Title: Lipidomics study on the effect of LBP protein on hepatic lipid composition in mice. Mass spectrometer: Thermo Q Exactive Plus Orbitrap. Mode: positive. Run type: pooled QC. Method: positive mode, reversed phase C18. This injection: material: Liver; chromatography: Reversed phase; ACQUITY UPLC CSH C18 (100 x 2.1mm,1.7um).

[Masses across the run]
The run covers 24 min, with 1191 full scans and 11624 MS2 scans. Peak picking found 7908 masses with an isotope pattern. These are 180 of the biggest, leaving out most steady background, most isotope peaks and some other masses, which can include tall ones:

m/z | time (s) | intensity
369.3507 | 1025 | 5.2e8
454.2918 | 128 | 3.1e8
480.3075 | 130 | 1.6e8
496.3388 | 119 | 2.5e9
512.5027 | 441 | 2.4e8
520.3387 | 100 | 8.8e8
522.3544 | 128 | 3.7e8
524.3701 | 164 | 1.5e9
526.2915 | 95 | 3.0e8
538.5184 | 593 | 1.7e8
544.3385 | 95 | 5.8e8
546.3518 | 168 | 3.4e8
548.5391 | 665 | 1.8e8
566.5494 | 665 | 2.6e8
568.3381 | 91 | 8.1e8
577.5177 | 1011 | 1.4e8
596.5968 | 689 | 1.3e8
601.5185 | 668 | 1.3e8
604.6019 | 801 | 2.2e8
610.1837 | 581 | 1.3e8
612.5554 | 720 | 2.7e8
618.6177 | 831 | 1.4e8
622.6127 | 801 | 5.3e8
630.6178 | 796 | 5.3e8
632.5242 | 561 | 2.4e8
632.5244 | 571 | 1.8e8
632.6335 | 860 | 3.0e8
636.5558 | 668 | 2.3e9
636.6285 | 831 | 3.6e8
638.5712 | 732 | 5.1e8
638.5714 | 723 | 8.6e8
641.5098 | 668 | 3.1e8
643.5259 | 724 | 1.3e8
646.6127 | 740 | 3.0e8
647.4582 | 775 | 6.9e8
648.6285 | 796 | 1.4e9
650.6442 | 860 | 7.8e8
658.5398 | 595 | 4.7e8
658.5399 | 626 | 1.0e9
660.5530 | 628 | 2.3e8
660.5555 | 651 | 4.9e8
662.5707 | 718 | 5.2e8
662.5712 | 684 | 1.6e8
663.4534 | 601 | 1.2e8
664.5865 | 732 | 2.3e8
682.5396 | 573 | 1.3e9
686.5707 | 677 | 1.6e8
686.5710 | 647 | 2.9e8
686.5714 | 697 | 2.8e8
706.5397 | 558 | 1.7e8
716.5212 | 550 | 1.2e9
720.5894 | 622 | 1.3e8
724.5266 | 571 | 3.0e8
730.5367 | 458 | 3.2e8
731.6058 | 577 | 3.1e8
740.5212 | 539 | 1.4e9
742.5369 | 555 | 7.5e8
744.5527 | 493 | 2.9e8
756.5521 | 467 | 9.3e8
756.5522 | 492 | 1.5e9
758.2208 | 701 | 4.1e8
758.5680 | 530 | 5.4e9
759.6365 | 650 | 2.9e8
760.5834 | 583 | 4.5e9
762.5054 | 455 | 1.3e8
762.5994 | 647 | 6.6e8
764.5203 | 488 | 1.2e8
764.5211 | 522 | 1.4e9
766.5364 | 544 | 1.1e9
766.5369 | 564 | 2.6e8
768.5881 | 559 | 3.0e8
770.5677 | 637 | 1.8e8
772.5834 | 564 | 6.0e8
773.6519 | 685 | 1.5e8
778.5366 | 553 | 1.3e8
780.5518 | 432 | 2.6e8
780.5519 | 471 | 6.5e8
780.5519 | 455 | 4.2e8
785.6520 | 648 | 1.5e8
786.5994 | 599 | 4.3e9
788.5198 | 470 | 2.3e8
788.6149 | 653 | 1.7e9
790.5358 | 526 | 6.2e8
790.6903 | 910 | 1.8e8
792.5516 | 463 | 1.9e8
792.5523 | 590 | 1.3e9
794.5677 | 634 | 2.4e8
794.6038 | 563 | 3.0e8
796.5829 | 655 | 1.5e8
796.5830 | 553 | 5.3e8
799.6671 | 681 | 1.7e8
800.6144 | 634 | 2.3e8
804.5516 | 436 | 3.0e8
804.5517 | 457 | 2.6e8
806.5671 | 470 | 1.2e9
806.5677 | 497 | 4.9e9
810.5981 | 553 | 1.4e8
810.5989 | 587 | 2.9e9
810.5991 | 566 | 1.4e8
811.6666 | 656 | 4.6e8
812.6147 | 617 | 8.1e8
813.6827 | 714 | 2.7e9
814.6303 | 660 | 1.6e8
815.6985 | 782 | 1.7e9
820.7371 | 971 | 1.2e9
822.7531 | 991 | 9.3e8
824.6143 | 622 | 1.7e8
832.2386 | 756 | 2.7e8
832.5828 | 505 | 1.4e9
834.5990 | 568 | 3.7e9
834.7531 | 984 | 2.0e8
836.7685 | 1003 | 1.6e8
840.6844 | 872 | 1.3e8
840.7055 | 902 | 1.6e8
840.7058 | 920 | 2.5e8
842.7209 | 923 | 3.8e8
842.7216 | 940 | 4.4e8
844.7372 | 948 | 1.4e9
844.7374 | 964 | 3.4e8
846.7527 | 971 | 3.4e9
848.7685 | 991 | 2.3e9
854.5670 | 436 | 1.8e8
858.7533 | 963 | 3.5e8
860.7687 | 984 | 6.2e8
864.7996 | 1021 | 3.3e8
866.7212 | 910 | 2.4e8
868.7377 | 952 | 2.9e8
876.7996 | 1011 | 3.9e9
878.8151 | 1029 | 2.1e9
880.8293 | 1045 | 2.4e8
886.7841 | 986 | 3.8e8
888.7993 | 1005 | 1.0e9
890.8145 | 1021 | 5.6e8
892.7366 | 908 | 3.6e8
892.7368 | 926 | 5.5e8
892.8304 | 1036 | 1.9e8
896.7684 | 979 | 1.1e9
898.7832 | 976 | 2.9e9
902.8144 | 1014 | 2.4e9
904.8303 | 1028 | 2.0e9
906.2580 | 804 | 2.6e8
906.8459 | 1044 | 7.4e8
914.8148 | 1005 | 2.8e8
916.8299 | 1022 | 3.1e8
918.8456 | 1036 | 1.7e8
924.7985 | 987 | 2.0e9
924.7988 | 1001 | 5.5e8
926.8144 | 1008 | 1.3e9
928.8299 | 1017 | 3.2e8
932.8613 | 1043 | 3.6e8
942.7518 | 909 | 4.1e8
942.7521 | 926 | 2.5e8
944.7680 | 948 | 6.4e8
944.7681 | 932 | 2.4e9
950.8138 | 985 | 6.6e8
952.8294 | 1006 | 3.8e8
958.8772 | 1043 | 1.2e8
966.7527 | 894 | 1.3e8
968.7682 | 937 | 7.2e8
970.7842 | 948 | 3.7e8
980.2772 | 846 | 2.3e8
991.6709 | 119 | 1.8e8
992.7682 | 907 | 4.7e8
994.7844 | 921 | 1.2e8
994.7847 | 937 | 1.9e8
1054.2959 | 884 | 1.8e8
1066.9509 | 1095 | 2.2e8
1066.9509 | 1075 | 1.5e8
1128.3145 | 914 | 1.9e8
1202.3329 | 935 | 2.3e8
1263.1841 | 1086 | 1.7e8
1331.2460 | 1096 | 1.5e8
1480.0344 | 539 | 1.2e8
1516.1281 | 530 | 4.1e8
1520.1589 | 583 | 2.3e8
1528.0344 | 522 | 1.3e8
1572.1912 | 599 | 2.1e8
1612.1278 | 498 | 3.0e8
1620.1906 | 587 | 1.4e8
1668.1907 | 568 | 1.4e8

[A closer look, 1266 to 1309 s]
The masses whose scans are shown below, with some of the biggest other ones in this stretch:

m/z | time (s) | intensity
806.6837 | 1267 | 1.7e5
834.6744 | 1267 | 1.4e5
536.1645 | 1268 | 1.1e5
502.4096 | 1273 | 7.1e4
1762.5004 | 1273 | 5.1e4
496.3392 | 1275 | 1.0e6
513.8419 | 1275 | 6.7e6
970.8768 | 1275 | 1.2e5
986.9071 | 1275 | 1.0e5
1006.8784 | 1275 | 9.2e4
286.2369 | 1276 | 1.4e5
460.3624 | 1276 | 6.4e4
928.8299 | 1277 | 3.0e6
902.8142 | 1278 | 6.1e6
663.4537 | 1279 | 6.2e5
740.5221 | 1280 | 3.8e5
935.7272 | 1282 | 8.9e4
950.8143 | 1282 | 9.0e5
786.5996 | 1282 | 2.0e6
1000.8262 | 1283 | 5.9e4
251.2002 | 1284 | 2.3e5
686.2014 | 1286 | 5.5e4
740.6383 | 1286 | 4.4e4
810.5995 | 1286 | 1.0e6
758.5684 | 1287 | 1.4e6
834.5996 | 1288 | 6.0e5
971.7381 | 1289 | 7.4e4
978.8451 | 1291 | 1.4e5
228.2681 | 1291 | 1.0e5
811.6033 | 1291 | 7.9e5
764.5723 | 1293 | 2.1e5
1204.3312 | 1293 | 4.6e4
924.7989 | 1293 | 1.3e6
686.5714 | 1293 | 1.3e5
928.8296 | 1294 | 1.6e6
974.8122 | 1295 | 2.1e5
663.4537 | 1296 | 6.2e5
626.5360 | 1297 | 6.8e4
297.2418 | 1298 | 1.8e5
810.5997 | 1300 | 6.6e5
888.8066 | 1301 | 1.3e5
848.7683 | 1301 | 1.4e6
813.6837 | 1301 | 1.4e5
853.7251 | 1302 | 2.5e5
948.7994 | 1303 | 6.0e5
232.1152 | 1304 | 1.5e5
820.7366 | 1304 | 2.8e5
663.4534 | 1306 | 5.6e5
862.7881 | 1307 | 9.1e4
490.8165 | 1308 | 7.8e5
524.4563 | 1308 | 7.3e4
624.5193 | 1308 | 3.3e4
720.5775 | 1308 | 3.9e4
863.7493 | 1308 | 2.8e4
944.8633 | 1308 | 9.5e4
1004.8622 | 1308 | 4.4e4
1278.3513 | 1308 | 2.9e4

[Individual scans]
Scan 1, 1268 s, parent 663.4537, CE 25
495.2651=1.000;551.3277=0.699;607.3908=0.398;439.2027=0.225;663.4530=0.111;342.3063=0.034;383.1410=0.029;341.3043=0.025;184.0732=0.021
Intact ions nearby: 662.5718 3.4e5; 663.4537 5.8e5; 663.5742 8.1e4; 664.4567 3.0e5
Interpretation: [M+H]+ of Tris(2,4-di-tert-butylphenyl)phosphate (C42H63O4P); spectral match. CC(C)(C)c1ccc(OP(=O)(Oc2ccc(C(C)(C)C)cc2C(C)(C)C)Oc2ccc(C(C)(C)C)cc2C(C)(C)C)c(C(C)(C)C)c1.
Annotated peaks:
383.1410: C22H24O4P+
439.2027: C26H32O4P+
495.2651: C30H40O4P+
551.3277: C34H48O4P+
607.3908: C38H56O4P+
663.4530: C42H64O4P+ (precursor)

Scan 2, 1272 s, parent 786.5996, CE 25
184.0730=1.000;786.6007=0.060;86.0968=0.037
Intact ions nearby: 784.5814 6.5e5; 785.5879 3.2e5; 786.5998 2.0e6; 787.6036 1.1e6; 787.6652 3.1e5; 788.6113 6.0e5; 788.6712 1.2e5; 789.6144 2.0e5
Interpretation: Composition C44H85NO8P+; not identified further. Class: Glycerophospholipids.
Annotated peaks:
184.0730: C5H15NO4P+
786.6007: C44H85NO8P+ (precursor)

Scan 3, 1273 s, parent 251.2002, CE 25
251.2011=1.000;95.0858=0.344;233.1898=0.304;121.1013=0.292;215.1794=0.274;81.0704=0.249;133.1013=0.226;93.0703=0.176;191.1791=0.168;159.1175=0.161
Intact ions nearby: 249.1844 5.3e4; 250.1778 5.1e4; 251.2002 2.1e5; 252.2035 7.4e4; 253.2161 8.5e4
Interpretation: Composition C16H27O2+; not identified further.
Annotated peaks:
81.0704: C6H9+
93.0703: C7H9+
95.0858: C7H11+
121.1013: C9H13+
133.1013: C10H13+
191.1791: C14H23+
215.1794: C16H23+
233.1898: C16H25O+
251.2011: C16H27O2+ (precursor)

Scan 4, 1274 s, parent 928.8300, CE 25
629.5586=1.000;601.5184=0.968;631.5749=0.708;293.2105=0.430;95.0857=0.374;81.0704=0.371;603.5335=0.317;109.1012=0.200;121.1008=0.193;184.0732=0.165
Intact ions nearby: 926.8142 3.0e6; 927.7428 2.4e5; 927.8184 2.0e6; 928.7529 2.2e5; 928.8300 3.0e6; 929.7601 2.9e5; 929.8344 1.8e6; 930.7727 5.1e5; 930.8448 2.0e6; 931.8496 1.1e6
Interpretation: Composition C59H110NO6+; not identified further.
Annotated peaks:
81.0704: C6H9+
95.0857: C7H11+
109.1012: C8H13+
121.1008: C9H13+
293.2105: C18H29O3+
601.5184: C39H69O4+
603.5335: C39H71O4+

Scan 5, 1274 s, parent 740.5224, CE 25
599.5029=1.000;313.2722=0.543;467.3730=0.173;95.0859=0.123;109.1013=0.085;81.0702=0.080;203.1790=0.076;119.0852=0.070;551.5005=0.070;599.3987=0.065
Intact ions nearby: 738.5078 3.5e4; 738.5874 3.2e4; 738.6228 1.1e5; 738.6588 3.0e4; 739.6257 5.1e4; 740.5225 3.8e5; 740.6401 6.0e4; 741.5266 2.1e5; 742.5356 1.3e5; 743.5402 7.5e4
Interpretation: Composition C41H75NO8P+; not identified further.
Annotated peaks:
81.0702: C6H9+
95.0859: C7H11+
109.1013: C8H13+
119.0852: C9H11+
203.1790: C15H23+
467.3730: C28H51O5+
599.5029: C39H67O4+

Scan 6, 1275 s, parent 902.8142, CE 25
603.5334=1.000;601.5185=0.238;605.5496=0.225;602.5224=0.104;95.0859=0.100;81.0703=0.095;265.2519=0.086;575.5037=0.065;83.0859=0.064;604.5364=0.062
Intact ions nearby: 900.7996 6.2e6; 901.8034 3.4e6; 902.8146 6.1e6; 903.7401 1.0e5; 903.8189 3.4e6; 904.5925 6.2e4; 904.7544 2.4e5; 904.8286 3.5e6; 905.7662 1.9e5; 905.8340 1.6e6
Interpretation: Level 3: TG 54:3 | C57H104O6 | [M+NH4]+.
Annotated peaks:
81.0703: C6H9+
83.0859: C6H11+
95.0859: C7H11+
575.5037: C37H67O4+
601.5185: C39H69O4+
603.5334: C39H71O4+
605.5496: C39H73O4+

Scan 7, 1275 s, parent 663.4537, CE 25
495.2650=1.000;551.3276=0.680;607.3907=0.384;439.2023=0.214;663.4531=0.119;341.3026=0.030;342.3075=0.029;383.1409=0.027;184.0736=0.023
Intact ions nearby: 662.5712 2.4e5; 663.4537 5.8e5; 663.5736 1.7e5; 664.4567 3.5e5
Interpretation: C42H63O4P, seen as [M+H]+. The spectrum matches Tris(2,4-di-tert-butylphenyl)phosphate, CC(C)(C)c1ccc(OP(=O)(Oc2ccc(C(C)(C)C)cc2C(C)(C)C)Oc2ccc(C(C)(C)C)cc2C(C)(C)C)c(C(C)(C)C)c1 (MSI level 2).
Annotated peaks:
383.1409: C22H24O4P+
439.2023: C26H32O4P+
495.2650: C30H40O4P+
551.3276: C34H48O4P+
607.3907: C38H56O4P+
663.4531: C42H64O4P+ (precursor)

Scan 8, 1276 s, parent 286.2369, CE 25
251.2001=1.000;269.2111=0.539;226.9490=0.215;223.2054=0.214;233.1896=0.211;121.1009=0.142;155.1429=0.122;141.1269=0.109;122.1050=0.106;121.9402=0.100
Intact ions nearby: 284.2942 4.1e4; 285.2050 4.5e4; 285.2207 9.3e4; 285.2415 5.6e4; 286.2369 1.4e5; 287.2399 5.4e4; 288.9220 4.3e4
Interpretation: C16H32NO3+; most likely C16H28O3 as [M+NH4]+. No structure assigned.
Annotated peaks:
121.1009: C9H13+
141.1269: C9H17O+
155.1429: C10H19O+
223.2054: C15H27O+
233.1896: C16H25O+
251.2001: C16H27O2+
269.2111: C16H29O3+

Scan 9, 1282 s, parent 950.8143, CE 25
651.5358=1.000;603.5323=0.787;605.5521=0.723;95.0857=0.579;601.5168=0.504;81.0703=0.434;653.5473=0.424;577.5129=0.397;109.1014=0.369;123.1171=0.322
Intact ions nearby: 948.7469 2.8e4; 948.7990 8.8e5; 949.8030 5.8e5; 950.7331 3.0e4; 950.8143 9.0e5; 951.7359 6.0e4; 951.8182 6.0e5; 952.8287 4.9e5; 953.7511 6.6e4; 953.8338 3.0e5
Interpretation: Composition C59H109NNaO6+; not identified further. This ion alone may not settle the call.
Annotated peaks:
81.0703: C6H9+
95.0857: C7H11+
109.1014: C8H13+
123.1171: C9H15+
601.5168: C37H70NaO4+
603.5323: C37H72NaO4+
605.5521: C39H73O4+
651.5358: C41H72NaO4+
653.5473: C41H74NaO4+

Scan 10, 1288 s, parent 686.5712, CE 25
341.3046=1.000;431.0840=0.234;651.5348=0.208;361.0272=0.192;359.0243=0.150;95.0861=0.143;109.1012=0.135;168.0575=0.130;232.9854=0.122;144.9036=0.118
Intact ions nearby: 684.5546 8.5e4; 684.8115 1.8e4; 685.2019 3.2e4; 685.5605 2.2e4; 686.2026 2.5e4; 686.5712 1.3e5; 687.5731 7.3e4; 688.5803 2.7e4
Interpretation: Best ion formula, uncertain: C43H76NO5+.
Annotated peaks:
95.0861: C7H11+
109.1012: C8H13+
168.0575: C12H8O+•
341.3046: C21H41O3+
651.5348: C43H71O4+

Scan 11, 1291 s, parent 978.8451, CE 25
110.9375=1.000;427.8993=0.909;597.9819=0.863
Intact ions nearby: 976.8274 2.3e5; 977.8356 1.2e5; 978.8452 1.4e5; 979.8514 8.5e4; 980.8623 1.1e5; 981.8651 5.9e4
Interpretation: Best ion formula, uncertain: C63H112NO6+. Much of the strong signal is not assigned to this ion.

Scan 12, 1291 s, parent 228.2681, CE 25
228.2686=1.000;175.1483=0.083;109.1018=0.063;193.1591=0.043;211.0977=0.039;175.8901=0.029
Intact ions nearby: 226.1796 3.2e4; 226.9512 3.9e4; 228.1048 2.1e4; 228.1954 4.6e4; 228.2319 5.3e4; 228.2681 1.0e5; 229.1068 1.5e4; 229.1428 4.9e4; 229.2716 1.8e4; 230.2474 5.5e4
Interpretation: Best ion formula, uncertain: C15H34N+. The spectrum may be mixed.

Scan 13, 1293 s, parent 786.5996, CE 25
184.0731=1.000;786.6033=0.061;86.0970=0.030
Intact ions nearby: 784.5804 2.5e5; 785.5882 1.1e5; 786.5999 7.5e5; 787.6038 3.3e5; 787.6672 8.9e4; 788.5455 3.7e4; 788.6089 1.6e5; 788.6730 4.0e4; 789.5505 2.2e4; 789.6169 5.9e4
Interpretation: Composition C44H85NO8P+; not identified further. Class: Glycerophospholipids.
Annotated peaks:
184.0731: C5H15NO4P+
786.6033: C44H85NO8P+ (precursor)

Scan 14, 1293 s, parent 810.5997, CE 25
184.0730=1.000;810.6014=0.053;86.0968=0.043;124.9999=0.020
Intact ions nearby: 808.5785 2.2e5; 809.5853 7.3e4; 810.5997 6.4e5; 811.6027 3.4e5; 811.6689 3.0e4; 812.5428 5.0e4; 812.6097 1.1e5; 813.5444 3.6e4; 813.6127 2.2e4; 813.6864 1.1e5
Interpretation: C46H85NO8P+; most likely C46H84NO8P as [M+H]+. No structure assigned. Class: Glycerophospholipids.
Annotated peaks:
86.0968: C5H12N+
184.0730: C5H15NO4P+
810.6014: C46H85NO8P+ (precursor)

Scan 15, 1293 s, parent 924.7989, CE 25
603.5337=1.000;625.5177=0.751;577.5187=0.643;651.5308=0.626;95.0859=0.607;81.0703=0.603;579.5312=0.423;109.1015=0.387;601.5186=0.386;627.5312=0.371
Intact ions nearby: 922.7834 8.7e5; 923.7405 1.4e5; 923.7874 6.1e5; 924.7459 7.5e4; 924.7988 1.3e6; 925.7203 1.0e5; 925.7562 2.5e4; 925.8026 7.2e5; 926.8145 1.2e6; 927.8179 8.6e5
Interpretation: Lipid: TG 56:6 (C59H102O6, [M+NH4]+). Sum composition; the individual chains are not resolved.
Annotated peaks:
81.0703: C6H9+
95.0859: C7H11+
109.1015: C8H13+
577.5187: C37H69O4+
601.5186: C39H69O4+
603.5337: C39H71O4+
625.5177: C41H69O4+

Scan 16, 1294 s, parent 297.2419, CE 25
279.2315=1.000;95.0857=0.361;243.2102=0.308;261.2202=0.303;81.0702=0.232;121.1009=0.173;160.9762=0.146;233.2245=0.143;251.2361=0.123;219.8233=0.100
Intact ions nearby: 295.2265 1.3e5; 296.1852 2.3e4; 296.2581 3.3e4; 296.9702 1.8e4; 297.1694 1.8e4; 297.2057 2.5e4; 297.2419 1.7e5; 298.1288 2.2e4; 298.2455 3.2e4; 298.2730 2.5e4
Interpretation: Composition C18H33O3+; not identified further.
Annotated peaks:
81.0702: C6H9+
95.0857: C7H11+
121.1009: C9H13+
243.2102: C18H27+
279.2315: C18H31O2+

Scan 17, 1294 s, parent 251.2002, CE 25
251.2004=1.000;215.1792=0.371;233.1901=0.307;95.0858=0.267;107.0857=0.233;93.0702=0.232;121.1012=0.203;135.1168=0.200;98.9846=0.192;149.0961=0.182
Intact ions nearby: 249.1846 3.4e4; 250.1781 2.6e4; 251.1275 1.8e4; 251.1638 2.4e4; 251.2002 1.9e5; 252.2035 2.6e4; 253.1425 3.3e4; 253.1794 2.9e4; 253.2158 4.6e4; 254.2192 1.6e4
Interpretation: Composition C16H27O2+; not identified further.
Annotated peaks:
93.0702: C7H9+
95.0858: C7H11+
107.0857: C8H11+
121.1012: C9H13+
135.1168: C10H15+
149.0961: C10H13O+
215.1792: C16H23+
233.1901: C16H25O+
251.2004: C16H27O2+ (precursor)

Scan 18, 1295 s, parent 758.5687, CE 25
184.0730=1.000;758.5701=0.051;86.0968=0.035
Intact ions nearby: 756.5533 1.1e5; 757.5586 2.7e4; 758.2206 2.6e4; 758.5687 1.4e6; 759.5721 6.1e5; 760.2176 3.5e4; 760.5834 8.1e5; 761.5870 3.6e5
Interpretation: [M+H]+ of PC 34:2, C42H80NO8P.
Annotated peaks:
184.0730: C5H15NO4P+
758.5701: C42H81NO8P+ (precursor)

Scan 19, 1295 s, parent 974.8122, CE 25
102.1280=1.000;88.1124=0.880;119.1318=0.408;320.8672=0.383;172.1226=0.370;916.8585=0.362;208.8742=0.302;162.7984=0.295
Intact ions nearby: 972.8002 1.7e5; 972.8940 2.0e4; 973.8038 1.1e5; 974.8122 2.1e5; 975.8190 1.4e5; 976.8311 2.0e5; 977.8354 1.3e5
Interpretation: Best ion formula, uncertain: C63H108NO6+. This scan alone may not settle the call.

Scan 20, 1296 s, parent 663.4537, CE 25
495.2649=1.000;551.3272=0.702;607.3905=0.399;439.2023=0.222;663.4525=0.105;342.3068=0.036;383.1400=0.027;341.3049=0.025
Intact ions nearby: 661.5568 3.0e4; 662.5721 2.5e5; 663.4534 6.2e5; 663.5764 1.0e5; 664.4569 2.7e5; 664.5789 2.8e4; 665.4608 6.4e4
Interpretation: C42H63O4P, seen as [M+H]+. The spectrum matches Tris(2,4-di-tert-butylphenyl)phosphate, CC(C)(C)c1ccc(OP(=O)(Oc2ccc(C(C)(C)C)cc2C(C)(C)C)Oc2ccc(C(C)(C)C)cc2C(C)(C)C)c(C(C)(C)C)c1 (MSI level 2).
Annotated peaks:
383.1400: C22H24O4P+
439.2023: C26H32O4P+
495.2649: C30H40O4P+
551.3272: C34H48O4P+
607.3905: C38H56O4P+
663.4525: C42H64O4P+ (precursor)

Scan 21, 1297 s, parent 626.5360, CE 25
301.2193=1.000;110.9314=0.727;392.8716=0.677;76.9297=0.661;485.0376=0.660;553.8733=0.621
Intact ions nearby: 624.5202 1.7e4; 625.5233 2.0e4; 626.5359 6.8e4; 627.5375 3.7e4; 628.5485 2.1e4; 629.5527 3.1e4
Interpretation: Reads as inorganic or metal-containing ion.

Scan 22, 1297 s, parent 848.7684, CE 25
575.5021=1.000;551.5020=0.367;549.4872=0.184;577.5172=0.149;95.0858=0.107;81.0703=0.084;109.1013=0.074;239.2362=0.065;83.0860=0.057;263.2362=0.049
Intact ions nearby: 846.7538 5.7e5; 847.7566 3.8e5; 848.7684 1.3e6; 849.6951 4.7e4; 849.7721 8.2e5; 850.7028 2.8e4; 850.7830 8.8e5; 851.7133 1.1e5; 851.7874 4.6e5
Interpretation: Lipid: TG 50:2 (C53H98O6, [M+NH4]+).
Annotated peaks:
81.0703: C6H9+
83.0860: C6H11+
95.0858: C7H11+
109.1013: C8H13+
549.4872: C35H65O4+
575.5021: C37H67O4+

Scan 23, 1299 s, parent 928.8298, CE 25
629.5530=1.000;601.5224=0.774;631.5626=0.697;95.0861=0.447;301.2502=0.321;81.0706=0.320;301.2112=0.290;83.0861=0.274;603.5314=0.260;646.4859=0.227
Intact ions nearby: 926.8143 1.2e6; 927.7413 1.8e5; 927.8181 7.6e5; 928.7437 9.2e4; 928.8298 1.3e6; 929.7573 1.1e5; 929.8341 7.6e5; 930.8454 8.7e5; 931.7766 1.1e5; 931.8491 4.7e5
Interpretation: C59H110NO6+; most likely C59H106O6 as [M+NH4]+. No structure assigned.
Annotated peaks:
81.0706: C6H9+
83.0861: C6H11+
95.0861: C7H11+
601.5224: C39H69O4+
629.5530: C41H73O4+

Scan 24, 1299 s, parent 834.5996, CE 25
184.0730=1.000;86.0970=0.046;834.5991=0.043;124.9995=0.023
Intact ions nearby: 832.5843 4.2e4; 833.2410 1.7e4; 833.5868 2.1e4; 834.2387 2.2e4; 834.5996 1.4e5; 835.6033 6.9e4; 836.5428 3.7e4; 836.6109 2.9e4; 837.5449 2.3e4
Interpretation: phosphatidylcholine; PC 40:6; C48H84NO8P; [M+H]+. Sum composition; the individual chains are not resolved.
Annotated peaks:
86.0970: C5H12N+
184.0730: C5H15NO4P+
834.5991: C48H85NO8P+ (precursor)

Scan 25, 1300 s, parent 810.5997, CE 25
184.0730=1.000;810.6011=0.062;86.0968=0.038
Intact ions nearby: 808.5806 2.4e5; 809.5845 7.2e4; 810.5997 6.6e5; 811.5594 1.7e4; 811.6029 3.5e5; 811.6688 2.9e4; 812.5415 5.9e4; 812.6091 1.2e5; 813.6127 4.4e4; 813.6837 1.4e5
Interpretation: C46H85NO8P+; most likely C46H84NO8P as [M+H]+. No structure assigned.
Annotated peaks:
184.0730: C5H15NO4P+
810.6011: C46H85NO8P+ (precursor)

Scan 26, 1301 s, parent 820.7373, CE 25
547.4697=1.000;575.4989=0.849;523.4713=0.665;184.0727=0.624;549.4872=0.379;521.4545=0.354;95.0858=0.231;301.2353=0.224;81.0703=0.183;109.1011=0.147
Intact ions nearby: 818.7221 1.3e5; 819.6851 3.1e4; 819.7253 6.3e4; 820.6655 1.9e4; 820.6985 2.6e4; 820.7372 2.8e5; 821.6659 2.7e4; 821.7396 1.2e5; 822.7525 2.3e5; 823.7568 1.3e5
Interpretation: Lipid: TG 48:2 (C51H94O6, [M+NH4]+).
Annotated peaks:
81.0703: C6H9+
95.0858: C7H11+
109.1011: C8H13+
523.4713: C33H63O4+
549.4872: C35H65O4+

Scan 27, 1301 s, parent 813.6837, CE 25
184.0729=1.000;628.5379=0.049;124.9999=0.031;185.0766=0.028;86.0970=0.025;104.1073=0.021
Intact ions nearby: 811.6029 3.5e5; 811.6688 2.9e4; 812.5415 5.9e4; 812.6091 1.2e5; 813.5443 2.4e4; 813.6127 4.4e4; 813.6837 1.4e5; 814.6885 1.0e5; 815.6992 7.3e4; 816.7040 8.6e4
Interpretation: Level 3: SM 42:2;O2 | C47H93N2O6P | [M+H]+. Sum composition; the individual chains are not resolved.
Annotated peaks:
184.0729: C5H15NO4P+

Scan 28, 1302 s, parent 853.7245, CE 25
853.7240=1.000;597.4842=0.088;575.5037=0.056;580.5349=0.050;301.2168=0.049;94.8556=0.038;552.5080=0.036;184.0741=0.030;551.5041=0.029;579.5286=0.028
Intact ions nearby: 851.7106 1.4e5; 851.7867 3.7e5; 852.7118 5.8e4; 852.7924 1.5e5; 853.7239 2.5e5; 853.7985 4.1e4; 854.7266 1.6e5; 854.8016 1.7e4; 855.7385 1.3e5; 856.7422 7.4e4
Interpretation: Not annotated.

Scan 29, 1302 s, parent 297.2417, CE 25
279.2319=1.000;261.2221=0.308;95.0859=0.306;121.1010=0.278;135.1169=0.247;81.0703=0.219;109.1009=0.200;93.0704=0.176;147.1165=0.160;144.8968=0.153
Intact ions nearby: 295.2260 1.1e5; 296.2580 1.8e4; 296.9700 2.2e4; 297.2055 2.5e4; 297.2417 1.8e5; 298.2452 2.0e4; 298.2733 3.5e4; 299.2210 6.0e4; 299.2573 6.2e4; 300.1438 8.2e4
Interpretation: Composition C18H33O3+; not identified further.
Annotated peaks:
81.0703: C6H9+
93.0704: C7H9+
95.0859: C7H11+
109.1009: C8H13+
121.1010: C9H13+
135.1169: C10H15+
147.1165: C11H15+
261.2221: C18H29O+
279.2319: C18H31O2+

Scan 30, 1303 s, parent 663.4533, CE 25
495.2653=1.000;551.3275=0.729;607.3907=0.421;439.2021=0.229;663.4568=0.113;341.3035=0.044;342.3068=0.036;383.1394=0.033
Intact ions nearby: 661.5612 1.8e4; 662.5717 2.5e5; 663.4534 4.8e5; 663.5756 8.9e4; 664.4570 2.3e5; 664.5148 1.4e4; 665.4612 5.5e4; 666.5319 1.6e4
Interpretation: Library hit: Tris(2,4-di-tert-butylphenyl)phosphate; C42H63O4P; [M+H]+; CC(C)(C)c1ccc(OP(=O)(Oc2ccc(C(C)(C)C)cc2C(C)(C)C)Oc2ccc(C(C)(C)C)cc2C(C)(C)C)c(C(C)(C)C)c1.
Annotated peaks:
495.2653: C30H40O4P+
551.3275: C34H48O4P+
607.3907: C38H56O4P+
663.4568: C42H64O4P+ (precursor)

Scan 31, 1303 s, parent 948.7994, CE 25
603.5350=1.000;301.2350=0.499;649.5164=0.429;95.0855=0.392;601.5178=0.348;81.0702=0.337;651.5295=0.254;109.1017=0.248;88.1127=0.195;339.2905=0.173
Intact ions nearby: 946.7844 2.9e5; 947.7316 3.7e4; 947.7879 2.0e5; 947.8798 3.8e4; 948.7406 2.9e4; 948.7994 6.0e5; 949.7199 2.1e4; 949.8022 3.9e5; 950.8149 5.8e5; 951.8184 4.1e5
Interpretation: Best ion formula, uncertain: C61H106NO6+.
Annotated peaks:
81.0702: C6H9+
95.0855: C7H11+
109.1017: C8H13+
339.2905: C21H39O3+
601.5178: C39H69O4+
603.5350: C39H71O4+

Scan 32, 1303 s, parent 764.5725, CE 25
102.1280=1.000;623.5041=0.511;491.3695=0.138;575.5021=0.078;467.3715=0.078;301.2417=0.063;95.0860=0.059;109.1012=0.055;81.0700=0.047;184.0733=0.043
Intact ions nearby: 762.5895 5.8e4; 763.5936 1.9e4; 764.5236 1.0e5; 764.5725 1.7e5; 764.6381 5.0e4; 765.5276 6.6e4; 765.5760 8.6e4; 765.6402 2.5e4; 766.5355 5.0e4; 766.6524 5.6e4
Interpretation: Fragments with one fitting formula: 109.1012 C8H13+, 102.1280 C6H16N+, 95.0860 C7H11+.

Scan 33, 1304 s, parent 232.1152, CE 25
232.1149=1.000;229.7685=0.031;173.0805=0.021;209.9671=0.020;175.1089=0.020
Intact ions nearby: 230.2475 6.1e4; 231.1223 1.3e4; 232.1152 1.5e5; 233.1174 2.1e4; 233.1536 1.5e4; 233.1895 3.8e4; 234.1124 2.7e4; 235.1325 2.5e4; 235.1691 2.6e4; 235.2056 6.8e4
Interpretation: Best ion formula, uncertain: C8H19NNaO5+. This ion alone may not settle the call.

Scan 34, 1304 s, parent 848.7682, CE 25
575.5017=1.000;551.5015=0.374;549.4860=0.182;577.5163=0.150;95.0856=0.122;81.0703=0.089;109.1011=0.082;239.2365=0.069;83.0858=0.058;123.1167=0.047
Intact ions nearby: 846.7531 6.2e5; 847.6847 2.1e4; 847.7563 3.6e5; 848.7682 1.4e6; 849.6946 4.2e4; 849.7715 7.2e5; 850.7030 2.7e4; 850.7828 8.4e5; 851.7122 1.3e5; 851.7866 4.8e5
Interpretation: [M+NH4]+ of TG 50:2, C53H98O6 (rule-based lipid annotation).
Annotated peaks:
81.0703: C6H9+
83.0858: C6H11+
95.0856: C7H11+
109.1011: C8H13+
123.1167: C9H15+
239.2365: C16H31O+

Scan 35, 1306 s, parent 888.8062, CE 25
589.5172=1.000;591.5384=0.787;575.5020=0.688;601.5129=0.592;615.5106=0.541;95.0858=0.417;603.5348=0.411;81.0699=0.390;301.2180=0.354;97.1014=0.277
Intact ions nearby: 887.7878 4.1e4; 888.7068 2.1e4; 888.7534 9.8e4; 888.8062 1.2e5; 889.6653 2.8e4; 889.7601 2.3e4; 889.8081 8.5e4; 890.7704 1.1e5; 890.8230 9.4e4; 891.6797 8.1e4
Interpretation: Fragments with one fitting formula: 97.1014 C7H13+, 95.0858 C7H11+, 81.0699 C6H9+.

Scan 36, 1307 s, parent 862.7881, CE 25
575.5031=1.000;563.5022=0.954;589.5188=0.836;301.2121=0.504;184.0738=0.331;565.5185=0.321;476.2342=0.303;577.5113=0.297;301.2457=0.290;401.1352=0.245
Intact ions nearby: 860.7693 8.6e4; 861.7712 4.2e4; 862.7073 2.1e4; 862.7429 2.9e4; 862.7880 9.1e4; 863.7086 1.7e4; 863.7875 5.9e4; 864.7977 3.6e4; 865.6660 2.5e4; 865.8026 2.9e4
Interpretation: Level 4: C54H104NO6+.
Annotated peaks:
563.5022: C36H67O4+
565.5185: C36H69O4+
575.5031: C37H67O4+
589.5188: C38H69O4+

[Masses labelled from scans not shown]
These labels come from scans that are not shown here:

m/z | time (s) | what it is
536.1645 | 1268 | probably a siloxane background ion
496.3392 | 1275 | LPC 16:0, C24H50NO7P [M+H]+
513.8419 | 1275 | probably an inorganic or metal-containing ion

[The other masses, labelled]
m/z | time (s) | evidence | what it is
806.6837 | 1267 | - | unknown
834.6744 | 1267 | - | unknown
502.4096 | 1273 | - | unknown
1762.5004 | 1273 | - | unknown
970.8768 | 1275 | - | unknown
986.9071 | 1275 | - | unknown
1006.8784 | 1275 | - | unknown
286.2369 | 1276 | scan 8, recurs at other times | probably C16H28O3 [M+NH4]+ (perhaps background, or a peak's tail)
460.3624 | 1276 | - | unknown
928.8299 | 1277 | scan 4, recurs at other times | C59H110NO6+ (perhaps background, or a peak's tail)
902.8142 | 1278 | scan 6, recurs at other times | TG 54:3, C57H104O6 [M+NH4]+ (perhaps background, or a peak's tail)
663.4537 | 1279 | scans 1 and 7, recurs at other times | putatively Tris(2,4-di-tert-butylphenyl)phosphate, C42H63O4P [M+H]+, usually a lab contaminant (perhaps background, or a peak's tail)
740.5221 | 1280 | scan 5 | C41H75NO8P+
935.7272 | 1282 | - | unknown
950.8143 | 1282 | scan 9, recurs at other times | probably C59H109NNaO6+ (perhaps background, or a peak's tail)
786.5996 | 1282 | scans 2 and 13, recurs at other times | C44H85NO8P+ (perhaps background, or a peak's tail)
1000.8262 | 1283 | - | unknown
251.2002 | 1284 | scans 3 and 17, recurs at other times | C16H27O2+ (perhaps background, or a peak's tail)
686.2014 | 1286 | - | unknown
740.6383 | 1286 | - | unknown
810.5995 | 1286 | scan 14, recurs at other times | probably C46H84NO8P [M+H]+ (perhaps background, or a peak's tail)
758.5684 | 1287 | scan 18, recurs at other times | PC 34:2, C42H80NO8P [M+H]+ (perhaps background, or a peak's tail)
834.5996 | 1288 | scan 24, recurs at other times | PC 40:6, C48H84NO8P [M+H]+ (perhaps background, or a peak's tail)
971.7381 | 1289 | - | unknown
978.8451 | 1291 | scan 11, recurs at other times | tentatively C63H112NO6+ (the spectrum may be mixed) (perhaps background, or a peak's tail)
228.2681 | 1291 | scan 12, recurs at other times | tentatively C15H34N+ (the spectrum may be mixed) (perhaps background, or a peak's tail)
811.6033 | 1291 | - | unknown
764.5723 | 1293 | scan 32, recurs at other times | unknown (perhaps background, or a peak's tail)
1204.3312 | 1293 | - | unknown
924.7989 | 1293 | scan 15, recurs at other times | TG 56:6, C59H102O6 [M+NH4]+ (perhaps background, or a peak's tail)
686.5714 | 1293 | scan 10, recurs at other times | tentatively C43H76NO5+ (perhaps background, or a peak's tail)
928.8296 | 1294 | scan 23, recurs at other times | probably C59H106O6 [M+NH4]+ (perhaps background, or a peak's tail)
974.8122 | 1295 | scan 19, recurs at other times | tentatively C63H108NO6+ (perhaps background, or a peak's tail)
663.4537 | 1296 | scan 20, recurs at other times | putatively Tris(2,4-di-tert-butylphenyl)phosphate, C42H63O4P [M+H]+, usually a lab contaminant (perhaps background, or a peak's tail)
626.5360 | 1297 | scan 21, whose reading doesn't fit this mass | unknown
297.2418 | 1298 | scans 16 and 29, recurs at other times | C18H33O3+ (perhaps background, or a peak's tail)
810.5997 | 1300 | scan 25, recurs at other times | probably C46H84NO8P [M+H]+ (perhaps background, or a peak's tail)
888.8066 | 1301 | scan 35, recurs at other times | unknown (perhaps background, or a peak's tail)
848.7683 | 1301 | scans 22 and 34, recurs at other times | TG 50:2, C53H98O6 [M+NH4]+ (perhaps background, or a peak's tail)
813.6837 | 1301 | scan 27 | SM 42:2;O2, C47H93N2O6P [M+H]+
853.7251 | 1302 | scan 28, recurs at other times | unknown (perhaps background, or a peak's tail)
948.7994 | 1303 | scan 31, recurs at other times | tentatively C61H106NO6+ (perhaps background, or a peak's tail)
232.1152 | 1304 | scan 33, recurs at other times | tentatively C8H19NNaO5+ (perhaps background, or a peak's tail)
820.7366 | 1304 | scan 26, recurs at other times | TG 48:2, C51H94O6 [M+NH4]+ (perhaps background, or a peak's tail)
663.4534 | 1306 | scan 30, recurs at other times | putatively Tris(2,4-di-tert-butylphenyl)phosphate, C42H63O4P [M+H]+, usually a lab contaminant (perhaps background, or a peak's tail)
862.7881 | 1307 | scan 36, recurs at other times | C54H104NO6+ (perhaps background, or a peak's tail)
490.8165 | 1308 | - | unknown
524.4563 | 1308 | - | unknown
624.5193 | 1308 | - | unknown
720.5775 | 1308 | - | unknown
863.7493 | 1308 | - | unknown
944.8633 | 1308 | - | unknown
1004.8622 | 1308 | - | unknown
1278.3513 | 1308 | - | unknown